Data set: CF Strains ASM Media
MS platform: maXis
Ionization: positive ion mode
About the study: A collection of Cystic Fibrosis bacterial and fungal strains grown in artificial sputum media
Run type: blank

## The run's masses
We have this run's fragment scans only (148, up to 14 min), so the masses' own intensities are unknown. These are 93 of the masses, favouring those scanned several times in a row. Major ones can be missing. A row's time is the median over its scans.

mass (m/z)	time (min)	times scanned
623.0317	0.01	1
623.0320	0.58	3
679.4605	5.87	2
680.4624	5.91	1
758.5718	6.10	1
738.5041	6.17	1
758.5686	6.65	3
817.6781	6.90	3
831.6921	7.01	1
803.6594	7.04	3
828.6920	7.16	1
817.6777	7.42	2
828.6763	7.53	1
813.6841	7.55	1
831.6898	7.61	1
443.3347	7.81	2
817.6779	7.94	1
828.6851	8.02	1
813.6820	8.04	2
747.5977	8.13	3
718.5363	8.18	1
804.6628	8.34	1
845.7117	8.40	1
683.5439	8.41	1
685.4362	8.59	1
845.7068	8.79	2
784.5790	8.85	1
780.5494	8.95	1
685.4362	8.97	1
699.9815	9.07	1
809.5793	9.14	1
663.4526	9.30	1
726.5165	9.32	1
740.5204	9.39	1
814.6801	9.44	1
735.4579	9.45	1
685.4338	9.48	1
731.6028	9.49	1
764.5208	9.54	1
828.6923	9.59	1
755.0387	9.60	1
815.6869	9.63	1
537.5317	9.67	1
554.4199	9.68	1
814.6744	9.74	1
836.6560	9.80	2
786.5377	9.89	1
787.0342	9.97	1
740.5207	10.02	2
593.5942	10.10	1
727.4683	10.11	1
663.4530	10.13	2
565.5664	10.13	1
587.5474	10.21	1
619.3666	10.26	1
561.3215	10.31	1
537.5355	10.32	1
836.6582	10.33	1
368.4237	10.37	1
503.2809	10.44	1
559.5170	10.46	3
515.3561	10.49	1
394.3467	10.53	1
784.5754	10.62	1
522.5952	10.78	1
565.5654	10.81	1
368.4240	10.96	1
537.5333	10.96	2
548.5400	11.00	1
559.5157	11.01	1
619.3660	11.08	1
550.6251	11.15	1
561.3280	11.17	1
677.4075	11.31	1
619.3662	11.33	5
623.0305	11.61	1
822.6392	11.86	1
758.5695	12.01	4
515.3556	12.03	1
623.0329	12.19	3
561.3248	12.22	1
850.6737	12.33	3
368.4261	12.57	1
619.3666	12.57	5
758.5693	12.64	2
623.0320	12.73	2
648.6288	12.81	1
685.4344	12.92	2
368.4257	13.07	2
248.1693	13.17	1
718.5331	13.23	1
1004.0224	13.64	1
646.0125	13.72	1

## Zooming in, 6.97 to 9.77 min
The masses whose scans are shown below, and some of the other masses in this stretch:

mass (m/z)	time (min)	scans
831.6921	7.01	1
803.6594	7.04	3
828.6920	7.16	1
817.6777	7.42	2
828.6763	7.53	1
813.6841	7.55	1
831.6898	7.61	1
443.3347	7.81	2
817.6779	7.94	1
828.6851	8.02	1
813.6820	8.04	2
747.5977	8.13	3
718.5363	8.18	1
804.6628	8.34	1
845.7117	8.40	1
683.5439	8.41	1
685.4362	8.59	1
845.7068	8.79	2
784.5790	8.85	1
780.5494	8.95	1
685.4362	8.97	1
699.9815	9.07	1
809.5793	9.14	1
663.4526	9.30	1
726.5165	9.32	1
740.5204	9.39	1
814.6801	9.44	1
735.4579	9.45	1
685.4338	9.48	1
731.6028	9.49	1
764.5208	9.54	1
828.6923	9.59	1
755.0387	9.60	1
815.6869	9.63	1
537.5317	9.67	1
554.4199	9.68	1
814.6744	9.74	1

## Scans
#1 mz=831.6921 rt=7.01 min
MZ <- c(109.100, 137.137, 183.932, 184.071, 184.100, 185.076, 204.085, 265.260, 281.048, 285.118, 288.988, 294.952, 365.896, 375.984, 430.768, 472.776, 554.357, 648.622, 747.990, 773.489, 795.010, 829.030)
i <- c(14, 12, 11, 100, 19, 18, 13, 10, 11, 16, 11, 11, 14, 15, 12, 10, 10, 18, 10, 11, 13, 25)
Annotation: Tentative composition C47H96N2O7P+. A better scan would help confirm this.

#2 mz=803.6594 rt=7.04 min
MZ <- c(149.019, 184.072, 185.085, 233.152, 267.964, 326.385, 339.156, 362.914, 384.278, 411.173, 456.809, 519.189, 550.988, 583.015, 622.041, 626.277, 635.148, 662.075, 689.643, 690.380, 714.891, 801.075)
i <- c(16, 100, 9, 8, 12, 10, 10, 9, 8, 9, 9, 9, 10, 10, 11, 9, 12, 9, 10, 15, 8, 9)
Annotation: Tentative composition C45H92N2O7P+. A better scan would help confirm this.
Peaks: 233.152 C15H21O2+

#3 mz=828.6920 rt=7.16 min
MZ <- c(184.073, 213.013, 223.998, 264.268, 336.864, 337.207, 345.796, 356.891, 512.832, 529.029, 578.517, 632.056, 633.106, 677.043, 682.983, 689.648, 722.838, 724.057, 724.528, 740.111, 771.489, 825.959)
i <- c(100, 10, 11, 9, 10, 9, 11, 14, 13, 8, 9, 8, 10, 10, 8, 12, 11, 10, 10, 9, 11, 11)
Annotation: Tentative composition C48H95NO7P+. A better scan would help confirm this.

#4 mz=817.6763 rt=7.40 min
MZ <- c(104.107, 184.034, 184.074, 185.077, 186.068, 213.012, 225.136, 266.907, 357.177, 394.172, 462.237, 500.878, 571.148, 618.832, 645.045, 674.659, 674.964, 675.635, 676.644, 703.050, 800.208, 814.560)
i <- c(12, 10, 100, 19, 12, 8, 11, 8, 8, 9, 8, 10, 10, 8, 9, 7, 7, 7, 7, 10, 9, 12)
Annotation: A weak lead: PC O-38:2, C46H90NO7P, [M+NH4]+.
Peaks: 104.107 C5H14NO+ | 225.136 C8H22N2O3P+ | 674.659 C41H89NO3P+ loss of C5H5NO4

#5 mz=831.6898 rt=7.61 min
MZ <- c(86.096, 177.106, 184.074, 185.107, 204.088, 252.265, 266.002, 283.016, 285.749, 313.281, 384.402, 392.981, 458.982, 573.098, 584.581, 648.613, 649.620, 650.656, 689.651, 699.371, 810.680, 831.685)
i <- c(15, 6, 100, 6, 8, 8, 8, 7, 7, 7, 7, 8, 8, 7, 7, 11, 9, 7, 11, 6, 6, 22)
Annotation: Tentative composition C47H96N2O7P+. A better scan would help confirm this.
Peaks: 86.096 C5H12N+ | 648.613 C45H78NO+ | 650.656 C46H84N+

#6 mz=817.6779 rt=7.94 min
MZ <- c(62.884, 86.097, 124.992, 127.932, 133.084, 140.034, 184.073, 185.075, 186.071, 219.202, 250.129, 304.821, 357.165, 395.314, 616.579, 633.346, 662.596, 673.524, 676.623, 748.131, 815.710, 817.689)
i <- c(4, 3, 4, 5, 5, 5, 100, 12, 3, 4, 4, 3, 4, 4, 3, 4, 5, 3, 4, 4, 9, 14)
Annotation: Tentative composition C46H94N2O7P+.
Peaks: 140.034 C6H6NO3+ | 817.689 C46H94N2O7P+ precursor

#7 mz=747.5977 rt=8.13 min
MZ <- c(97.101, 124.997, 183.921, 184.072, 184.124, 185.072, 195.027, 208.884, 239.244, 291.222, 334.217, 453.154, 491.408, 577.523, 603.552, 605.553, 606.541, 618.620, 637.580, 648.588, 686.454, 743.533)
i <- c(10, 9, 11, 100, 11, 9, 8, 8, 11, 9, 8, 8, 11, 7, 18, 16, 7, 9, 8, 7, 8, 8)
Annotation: Tentative composition C41H84N2O7P+.
Peaks: 97.101 C7H13+ | 648.588 C41H78NO4+

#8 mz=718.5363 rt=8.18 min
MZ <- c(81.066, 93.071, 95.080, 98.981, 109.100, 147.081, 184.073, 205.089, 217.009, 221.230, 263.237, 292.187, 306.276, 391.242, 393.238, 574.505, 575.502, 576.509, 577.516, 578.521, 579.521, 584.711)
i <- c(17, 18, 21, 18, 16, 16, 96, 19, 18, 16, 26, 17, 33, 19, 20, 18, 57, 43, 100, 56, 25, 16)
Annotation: Tentative composition C39H77NO8P+.
Peaks: 93.071 C7H9+ | 147.081 C10H11O+ | 263.237 C18H31O+ | 393.238 C19H38O6P+ | 575.502 C37H67O4+ | 576.509 C33H71NO4P+ loss of C6H6O4 | 577.516 C37H69O4+ loss of C2H8NO4P

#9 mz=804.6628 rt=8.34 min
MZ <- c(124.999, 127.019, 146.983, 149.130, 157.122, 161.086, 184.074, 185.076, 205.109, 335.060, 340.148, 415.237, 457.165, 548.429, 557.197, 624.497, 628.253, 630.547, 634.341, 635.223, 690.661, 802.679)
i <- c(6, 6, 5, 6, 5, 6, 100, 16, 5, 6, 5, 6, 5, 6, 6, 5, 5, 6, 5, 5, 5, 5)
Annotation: Tentative composition C45H92N2O7P+. What was isolated is the M+1 isotope of that ion.

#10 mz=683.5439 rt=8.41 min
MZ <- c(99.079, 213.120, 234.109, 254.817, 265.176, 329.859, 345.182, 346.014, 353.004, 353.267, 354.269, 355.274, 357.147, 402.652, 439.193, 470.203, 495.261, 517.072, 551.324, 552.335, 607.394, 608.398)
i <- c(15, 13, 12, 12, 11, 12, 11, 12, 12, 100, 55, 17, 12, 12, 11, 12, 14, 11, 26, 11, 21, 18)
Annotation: Composition C38H76NaO8+; not identified further. A better scan would help confirm this. Much of the strong signal is not assigned to this ion.

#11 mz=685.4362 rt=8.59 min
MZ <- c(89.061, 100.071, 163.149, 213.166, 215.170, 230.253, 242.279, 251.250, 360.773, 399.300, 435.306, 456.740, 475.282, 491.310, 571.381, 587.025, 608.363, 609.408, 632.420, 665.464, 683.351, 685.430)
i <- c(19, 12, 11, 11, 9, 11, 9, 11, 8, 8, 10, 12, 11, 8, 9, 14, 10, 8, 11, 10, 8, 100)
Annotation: By mass alone: 163.149 C12H19+, 89.061 C4H9O2+.

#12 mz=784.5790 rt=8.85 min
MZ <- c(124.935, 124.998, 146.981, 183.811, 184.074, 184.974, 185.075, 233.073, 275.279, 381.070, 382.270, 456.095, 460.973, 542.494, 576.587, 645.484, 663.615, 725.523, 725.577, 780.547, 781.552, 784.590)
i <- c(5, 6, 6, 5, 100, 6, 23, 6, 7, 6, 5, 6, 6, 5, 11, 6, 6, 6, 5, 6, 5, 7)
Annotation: A weak lead: PC 36:3, C44H82NO8P, [M+H]+.
Peaks: 382.270 C18H41NO5P+ | 542.494 C36H64NO2+ | 645.484 C36H70O7P+ loss of C8H13NO | 784.590 C44H83NO8P+ precursor

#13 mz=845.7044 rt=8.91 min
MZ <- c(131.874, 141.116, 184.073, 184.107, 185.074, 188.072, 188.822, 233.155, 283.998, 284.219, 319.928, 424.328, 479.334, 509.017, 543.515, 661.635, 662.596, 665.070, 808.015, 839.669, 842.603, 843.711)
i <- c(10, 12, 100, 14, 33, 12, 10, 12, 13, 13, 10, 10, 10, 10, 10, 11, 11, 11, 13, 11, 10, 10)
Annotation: Tentative composition C48H98N2O7P+. A better scan would help confirm this.

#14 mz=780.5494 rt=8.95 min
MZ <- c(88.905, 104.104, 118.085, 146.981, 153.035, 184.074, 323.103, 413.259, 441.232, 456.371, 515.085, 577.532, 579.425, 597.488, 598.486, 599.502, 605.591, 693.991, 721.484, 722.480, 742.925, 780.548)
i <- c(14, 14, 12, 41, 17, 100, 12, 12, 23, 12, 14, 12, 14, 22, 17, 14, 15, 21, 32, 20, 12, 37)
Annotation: Tentative composition C42H80NNaO8P+.
Peaks: 118.085 C5H12NO2+ | 146.981 C2H5NaO4P+ | 605.591 C40H77O3+ loss of C2H3NNaO5P | 721.484 C39H71NaO8P+ loss of C3H9N | 722.480 C38H70NNaO8P+ loss of C4H10 | 780.548 C42H80NNaO8P+ precursor

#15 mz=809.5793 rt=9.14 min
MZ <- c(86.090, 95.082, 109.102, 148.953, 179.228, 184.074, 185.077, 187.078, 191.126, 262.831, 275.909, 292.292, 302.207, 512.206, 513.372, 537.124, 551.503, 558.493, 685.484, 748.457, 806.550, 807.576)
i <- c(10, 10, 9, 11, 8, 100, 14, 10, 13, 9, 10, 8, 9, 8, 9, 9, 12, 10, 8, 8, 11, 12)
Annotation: Likely formula C45H78NO8P ([M+NH4]+, ion C45H82N2O8P+).
Peaks: 109.102 C8H13+ | 191.126 C9H19O4+ | 685.484 C38H70O8P+ loss of C7H12N2

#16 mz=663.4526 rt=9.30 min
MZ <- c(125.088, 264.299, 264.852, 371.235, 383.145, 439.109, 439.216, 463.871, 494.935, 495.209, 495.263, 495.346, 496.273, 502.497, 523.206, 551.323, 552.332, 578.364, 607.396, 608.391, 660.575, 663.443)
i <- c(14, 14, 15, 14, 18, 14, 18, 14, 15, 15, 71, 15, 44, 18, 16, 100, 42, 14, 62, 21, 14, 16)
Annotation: Likely formula C42H63O4P ([M+H]+, ion C42H64O4P+). Much of the strong signal is not assigned to this ion.

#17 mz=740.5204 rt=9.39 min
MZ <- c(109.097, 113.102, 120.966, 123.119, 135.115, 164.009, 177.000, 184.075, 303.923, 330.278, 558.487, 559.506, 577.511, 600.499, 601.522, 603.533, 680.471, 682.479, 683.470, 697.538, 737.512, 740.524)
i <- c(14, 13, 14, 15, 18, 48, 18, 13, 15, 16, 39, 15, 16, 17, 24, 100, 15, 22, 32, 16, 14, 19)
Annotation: Tentative composition C41H75NO8P+. A better scan would help confirm this.

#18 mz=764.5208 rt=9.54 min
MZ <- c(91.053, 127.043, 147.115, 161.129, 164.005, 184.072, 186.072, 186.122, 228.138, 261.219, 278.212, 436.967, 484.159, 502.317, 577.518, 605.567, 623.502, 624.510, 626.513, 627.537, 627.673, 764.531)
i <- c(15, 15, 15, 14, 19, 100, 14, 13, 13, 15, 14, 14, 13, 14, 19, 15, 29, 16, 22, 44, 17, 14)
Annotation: Tentative composition C43H75NO8P+.
Peaks: 91.053 C7H7+ | 278.212 C17H28NO2+ | 577.518 C37H69O4+ loss of C6H6NO4P | 624.510 C37H71NO4P+ loss of C6H4O4 | 627.537 C41H71O4+ loss of C2H4NO4P | 764.531 C43H75NO8P+ precursor

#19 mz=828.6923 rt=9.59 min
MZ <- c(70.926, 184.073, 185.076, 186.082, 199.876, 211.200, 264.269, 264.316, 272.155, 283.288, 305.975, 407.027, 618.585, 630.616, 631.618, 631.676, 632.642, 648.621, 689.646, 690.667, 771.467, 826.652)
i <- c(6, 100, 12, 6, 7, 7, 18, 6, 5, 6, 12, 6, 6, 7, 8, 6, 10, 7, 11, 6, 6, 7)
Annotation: Tentative composition C47H95N3O6P+.
Peaks: 264.269 C18H34N+ | 631.676 C44H87O+ loss of C3H8N3O5P | 632.642 C41H82N3O+ loss of C6H13O5P

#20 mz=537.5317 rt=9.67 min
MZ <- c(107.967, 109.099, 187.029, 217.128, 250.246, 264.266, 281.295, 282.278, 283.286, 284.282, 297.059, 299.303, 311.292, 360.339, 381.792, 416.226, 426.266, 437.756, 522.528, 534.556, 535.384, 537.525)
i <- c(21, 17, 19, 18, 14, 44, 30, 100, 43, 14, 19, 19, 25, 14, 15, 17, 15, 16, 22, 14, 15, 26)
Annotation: Tentative composition C34H69N2O2+. A better scan would help confirm this.

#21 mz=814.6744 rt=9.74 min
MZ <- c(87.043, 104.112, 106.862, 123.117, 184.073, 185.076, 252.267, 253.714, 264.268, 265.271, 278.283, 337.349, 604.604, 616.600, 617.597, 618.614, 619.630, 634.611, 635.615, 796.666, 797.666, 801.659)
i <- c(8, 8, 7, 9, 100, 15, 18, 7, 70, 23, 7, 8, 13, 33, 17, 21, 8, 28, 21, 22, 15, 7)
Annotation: Precursor loses H2O to 796.666, C6H12O6 to 634.611. By mass alone: 123.117 C9H15+.

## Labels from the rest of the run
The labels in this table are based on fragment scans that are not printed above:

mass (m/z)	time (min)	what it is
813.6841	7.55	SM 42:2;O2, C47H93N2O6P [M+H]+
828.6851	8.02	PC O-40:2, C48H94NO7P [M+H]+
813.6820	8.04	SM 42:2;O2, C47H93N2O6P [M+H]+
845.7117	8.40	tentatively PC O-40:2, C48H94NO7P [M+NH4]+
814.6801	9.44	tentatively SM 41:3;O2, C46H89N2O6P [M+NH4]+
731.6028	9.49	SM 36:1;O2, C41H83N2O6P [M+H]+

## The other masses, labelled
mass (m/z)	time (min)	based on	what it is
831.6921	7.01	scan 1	tentatively C47H96N2O7P+
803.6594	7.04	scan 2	tentatively C45H92N2O7P+
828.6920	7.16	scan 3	tentatively C48H95NO7P+
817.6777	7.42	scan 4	tentatively PC O-38:2, C46H90NO7P [M+NH4]+
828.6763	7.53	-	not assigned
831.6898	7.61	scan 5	tentatively C47H96N2O7P+
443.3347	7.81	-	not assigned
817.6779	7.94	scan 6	tentatively C46H94N2O7P+
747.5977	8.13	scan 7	tentatively C41H84N2O7P+
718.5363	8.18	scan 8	tentatively C39H77NO8P+
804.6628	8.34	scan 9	perhaps an isotope peak of C45H92N2O7P+
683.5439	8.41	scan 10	probably C38H76NaO8+ (the spectrum may be mixed)
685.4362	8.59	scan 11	not assigned
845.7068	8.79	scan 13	tentatively C48H98N2O7P+
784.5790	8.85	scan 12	tentatively PC 36:3, C44H82NO8P [M+H]+
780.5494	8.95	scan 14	tentatively C42H80NNaO8P+
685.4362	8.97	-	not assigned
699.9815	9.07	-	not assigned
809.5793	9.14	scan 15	probably C45H78NO8P [M+NH4]+
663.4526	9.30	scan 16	probably C42H63O4P [M+H]+ (the spectrum may be mixed)
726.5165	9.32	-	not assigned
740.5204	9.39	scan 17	tentatively C41H75NO8P+
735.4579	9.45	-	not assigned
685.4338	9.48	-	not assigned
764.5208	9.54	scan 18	tentatively C43H75NO8P+
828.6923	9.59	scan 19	tentatively C47H95N3O6P+
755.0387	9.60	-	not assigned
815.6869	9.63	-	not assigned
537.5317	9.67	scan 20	tentatively C34H69N2O2+
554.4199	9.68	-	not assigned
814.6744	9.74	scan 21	not assigned